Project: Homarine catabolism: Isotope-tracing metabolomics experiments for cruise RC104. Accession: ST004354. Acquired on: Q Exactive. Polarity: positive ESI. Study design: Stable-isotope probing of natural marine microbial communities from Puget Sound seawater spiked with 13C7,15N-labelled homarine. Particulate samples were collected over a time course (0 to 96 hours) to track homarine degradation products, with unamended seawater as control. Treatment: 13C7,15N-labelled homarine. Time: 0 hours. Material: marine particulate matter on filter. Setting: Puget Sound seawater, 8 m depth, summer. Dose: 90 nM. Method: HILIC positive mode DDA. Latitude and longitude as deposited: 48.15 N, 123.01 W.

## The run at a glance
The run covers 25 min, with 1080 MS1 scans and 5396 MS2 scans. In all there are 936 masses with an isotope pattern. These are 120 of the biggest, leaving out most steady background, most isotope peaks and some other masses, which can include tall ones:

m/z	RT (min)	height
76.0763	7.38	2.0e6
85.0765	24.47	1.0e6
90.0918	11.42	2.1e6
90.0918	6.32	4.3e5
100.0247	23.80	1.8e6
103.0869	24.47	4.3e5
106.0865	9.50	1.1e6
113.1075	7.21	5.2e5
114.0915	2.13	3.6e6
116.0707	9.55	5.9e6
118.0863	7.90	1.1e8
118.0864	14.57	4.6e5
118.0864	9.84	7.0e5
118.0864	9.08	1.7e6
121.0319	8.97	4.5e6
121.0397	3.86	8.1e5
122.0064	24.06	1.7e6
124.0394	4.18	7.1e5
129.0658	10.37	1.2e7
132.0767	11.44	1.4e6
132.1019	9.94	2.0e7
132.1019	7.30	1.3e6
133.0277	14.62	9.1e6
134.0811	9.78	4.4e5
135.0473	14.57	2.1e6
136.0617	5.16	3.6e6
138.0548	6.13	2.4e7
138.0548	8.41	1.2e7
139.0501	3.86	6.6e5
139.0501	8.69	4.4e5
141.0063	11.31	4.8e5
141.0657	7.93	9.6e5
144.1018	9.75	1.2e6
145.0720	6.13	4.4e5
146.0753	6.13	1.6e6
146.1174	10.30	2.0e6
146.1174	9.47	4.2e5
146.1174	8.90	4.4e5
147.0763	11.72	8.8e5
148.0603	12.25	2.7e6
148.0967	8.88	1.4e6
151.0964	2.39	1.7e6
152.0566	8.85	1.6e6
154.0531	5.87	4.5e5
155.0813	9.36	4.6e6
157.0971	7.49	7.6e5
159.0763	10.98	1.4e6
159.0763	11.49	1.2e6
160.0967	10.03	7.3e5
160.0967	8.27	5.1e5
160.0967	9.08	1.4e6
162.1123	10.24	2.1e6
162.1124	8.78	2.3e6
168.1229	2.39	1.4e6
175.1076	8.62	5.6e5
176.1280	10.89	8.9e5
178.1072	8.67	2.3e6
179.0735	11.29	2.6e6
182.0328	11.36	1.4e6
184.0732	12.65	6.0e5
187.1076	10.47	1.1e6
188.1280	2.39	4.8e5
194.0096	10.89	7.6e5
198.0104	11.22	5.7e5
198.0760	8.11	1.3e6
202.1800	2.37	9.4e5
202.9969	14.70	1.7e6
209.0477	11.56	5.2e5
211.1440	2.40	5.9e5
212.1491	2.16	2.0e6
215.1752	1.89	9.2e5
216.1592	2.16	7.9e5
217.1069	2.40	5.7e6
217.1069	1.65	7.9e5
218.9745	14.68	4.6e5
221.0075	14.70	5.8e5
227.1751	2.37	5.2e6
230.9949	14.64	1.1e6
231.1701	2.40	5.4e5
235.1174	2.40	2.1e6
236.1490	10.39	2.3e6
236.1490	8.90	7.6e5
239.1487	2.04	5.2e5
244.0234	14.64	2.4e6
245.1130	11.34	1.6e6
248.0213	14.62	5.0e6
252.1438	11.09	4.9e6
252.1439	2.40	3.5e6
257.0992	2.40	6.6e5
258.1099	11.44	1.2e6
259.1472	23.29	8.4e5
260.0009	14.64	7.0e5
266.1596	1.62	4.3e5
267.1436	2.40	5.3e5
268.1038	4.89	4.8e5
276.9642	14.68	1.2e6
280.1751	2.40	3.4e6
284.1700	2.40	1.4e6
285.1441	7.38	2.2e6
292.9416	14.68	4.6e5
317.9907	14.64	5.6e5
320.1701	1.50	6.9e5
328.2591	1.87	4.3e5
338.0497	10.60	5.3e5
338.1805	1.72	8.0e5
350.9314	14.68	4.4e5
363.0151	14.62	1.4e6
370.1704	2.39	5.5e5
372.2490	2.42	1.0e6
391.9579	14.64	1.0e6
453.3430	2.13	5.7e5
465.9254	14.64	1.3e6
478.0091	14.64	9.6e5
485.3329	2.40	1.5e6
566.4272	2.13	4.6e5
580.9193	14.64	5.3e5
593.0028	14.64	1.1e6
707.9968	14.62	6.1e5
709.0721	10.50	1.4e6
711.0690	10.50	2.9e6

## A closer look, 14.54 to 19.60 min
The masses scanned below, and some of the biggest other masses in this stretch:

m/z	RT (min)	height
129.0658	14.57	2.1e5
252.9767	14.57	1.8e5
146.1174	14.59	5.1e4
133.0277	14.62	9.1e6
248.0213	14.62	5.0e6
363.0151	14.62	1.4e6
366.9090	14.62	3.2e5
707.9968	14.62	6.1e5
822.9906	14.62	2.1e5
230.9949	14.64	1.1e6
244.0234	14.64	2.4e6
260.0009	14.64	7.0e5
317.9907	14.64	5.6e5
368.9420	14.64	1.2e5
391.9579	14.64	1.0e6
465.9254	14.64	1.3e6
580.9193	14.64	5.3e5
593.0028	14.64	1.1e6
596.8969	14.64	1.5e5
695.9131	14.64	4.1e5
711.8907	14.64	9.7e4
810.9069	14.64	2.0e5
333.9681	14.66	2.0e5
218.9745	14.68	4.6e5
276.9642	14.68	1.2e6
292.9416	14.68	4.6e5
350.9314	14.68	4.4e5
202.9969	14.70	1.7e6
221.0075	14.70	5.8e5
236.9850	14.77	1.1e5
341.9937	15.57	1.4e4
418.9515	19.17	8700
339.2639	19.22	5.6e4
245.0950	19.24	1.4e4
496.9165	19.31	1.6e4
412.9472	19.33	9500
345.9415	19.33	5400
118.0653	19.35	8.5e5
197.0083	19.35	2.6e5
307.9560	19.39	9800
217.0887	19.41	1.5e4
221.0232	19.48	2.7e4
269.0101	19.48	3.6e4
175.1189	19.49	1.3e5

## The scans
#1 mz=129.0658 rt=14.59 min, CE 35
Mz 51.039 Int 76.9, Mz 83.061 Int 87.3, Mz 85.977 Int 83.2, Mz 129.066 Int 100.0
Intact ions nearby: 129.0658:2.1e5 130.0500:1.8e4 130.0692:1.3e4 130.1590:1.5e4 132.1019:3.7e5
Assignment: Composition C5H9N2O2+; not identified further.

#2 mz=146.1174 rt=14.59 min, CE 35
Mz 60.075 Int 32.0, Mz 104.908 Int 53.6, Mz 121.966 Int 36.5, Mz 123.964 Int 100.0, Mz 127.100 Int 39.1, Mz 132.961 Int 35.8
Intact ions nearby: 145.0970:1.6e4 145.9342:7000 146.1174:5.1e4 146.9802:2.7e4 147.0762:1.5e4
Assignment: Composition C7H16NO2+; not identified further. Much of the strong signal is not assigned to this ion.

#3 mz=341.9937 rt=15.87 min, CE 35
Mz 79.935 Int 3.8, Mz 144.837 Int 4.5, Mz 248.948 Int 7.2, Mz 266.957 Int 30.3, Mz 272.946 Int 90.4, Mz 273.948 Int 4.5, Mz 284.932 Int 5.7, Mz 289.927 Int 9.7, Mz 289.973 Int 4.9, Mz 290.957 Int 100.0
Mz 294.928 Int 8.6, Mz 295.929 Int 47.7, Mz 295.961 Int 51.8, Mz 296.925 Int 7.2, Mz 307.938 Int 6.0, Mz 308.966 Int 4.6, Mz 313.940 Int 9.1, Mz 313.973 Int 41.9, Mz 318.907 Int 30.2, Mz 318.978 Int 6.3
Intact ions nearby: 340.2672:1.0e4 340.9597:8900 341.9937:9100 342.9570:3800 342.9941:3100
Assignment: Reads as inorganic or metal-containing ion. (p = 0.80)

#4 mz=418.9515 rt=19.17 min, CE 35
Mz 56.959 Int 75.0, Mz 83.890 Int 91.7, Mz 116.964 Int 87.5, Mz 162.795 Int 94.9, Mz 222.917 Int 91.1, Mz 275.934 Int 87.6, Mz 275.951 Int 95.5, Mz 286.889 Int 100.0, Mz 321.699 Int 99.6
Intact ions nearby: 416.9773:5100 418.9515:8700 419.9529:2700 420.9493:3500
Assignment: Reads as inorganic or metal-containing ion. (p = 0.65)

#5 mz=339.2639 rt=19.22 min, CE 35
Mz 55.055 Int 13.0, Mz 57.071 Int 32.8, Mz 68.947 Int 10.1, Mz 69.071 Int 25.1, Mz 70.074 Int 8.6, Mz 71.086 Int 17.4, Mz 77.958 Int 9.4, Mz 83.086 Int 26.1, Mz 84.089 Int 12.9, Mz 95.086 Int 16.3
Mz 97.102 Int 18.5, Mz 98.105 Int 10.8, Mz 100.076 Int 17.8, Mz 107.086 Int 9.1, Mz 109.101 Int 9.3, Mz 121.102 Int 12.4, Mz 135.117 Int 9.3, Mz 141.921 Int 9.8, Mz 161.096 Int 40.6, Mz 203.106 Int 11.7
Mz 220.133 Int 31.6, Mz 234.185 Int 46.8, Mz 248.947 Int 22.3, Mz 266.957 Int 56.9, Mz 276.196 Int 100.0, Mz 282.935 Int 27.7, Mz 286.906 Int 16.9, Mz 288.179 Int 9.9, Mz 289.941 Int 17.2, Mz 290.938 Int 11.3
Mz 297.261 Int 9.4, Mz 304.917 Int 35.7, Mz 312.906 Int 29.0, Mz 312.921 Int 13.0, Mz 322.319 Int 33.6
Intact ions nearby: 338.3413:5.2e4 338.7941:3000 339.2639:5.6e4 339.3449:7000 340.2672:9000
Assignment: Ion formula probably C19H35N2O3+.

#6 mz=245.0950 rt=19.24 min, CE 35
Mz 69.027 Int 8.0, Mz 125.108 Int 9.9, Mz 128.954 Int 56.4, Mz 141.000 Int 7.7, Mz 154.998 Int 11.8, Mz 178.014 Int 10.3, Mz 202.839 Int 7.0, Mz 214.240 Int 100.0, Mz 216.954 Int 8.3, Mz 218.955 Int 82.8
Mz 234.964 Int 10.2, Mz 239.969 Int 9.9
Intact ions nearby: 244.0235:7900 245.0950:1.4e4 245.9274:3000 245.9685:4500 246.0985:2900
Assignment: Composition C10H17N2O3S+; not identified further. This ion alone may not settle the call. Much of the strong signal is not assigned to this ion.

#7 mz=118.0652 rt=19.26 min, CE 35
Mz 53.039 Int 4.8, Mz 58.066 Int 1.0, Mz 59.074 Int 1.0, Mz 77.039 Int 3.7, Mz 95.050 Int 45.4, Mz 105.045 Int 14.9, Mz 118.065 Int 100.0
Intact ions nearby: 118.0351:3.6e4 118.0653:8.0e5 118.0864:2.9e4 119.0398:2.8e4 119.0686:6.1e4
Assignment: Ion formula probably C8H8N+.

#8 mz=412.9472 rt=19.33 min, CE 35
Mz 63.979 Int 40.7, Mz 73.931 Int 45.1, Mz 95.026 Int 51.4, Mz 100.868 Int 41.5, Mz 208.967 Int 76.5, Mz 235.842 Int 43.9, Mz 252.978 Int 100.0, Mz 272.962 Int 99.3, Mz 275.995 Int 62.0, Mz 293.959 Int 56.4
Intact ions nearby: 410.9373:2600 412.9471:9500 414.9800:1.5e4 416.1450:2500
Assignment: Reads as inorganic or metal-containing ion. (p = 0.65)

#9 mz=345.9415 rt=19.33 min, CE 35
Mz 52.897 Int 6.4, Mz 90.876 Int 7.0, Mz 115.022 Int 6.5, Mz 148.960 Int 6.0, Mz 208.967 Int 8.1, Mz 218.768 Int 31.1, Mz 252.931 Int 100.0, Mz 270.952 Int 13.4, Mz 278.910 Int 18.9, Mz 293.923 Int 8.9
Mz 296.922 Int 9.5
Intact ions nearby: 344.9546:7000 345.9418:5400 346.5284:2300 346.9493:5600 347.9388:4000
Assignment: Reads as inorganic or metal-containing ion. (p = 0.80)

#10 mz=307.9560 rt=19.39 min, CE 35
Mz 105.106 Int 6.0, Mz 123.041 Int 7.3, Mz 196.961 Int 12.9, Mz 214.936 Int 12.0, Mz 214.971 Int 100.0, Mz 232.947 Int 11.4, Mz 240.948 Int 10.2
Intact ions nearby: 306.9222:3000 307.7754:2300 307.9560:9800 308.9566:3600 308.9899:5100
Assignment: Reads as inorganic or metal-containing ion. (p = 0.80)

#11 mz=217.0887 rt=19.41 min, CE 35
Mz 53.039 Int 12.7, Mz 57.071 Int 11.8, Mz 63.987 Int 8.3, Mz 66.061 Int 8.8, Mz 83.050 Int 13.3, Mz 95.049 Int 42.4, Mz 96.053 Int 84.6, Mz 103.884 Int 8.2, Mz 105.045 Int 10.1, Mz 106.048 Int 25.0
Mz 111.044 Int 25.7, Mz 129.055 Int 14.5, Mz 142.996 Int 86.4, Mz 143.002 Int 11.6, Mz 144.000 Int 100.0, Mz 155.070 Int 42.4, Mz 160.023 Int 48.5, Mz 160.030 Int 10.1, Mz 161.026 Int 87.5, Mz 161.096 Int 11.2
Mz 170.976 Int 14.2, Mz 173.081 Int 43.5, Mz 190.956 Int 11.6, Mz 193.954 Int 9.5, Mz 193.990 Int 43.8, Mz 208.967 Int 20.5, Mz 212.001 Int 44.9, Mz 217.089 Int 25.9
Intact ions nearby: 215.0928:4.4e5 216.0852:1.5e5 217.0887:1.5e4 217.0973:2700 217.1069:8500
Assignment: Losses from the precursor: C4H8 to 161.026. Fragments with one fitting formula: 155.070 C8H11O3+, 129.055 C6H9O3+, 111.044 C6H7O2+, 95.049 C6H7O+, 83.050 C5H7O+. No confident formula. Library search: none.

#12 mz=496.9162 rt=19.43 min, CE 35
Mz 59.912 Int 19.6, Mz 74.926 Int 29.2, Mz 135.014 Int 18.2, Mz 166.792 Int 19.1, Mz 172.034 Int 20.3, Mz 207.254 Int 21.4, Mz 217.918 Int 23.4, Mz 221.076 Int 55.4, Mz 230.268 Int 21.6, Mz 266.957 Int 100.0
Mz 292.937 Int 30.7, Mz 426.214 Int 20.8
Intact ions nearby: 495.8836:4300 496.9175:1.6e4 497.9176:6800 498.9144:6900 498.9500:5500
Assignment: Reads as inorganic or metal-containing ion. A better scan would help confirm this. (p = 0.78)

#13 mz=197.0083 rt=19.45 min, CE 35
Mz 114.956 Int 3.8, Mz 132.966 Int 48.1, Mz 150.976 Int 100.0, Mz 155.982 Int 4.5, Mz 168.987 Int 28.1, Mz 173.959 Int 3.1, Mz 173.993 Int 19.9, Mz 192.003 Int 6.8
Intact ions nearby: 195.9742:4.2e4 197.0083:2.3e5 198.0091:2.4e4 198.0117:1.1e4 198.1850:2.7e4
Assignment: Reads as inorganic or metal-containing ion. (p = 0.80)

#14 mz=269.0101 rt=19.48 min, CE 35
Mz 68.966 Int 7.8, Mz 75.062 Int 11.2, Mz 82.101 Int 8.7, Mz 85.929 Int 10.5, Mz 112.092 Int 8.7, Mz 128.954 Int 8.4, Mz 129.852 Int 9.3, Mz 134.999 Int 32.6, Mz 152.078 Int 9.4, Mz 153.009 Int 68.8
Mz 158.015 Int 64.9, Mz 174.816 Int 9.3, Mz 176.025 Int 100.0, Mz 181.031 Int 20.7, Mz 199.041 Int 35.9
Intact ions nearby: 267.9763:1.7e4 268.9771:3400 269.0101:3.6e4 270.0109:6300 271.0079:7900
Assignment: Reads as metal adduct ion. (p = 0.51)

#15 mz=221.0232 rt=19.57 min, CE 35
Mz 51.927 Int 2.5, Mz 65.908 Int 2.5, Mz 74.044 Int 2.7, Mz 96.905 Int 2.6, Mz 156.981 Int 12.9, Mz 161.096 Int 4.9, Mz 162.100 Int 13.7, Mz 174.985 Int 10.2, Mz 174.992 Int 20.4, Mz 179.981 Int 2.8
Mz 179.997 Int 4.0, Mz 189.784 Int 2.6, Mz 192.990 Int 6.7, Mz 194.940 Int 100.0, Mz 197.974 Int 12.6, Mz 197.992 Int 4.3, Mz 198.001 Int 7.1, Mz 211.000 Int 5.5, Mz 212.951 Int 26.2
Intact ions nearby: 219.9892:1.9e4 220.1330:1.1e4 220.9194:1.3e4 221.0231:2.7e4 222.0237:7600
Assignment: Reads as inorganic or metal-containing ion. (p = 0.80)

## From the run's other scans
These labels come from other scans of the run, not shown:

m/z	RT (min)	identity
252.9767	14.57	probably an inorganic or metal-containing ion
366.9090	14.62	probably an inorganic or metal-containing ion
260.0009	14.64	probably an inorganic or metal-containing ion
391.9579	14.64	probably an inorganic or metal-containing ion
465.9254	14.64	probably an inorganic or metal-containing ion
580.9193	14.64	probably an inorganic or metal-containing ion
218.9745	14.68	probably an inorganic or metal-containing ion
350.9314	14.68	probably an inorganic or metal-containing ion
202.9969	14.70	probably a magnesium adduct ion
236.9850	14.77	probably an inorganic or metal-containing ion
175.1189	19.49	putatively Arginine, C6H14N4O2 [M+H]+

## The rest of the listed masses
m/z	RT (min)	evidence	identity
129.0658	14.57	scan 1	probably C5H9N2O2+
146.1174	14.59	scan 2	probably C7H16NO2+ (the spectrum may be mixed)
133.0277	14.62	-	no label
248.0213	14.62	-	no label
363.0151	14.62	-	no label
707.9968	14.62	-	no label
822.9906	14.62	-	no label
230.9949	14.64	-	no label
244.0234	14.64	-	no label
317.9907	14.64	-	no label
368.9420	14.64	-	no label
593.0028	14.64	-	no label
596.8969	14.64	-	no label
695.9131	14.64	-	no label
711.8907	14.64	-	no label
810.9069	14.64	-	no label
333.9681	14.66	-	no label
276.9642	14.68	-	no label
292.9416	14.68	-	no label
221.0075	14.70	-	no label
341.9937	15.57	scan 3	probably an inorganic or metal-containing ion
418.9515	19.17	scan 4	probably an inorganic or metal-containing ion
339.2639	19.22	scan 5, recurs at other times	tentatively C19H35N2O3+ (perhaps background, or a peak's tail)
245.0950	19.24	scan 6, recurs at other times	probably C10H17N2O3S+ (the spectrum may be mixed) (perhaps background, or a peak's tail)
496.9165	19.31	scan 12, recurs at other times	probably an inorganic or metal-containing ion (perhaps background, or a peak's tail)
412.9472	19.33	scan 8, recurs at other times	probably an inorganic or metal-containing ion (perhaps background, or a peak's tail)
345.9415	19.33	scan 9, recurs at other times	probably an inorganic or metal-containing ion (perhaps background, or a peak's tail)
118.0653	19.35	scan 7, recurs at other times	tentatively C8H8N+ (perhaps background, or a peak's tail)
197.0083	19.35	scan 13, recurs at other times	probably an inorganic or metal-containing ion (perhaps background, or a peak's tail)
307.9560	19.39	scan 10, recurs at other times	probably an inorganic or metal-containing ion (perhaps background, or a peak's tail)
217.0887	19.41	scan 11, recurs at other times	no label (perhaps background, or a peak's tail)
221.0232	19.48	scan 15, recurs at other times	probably an inorganic or metal-containing ion (perhaps background, or a peak's tail)
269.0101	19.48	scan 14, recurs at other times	probably a metal adduct ion (perhaps background, or a peak's tail)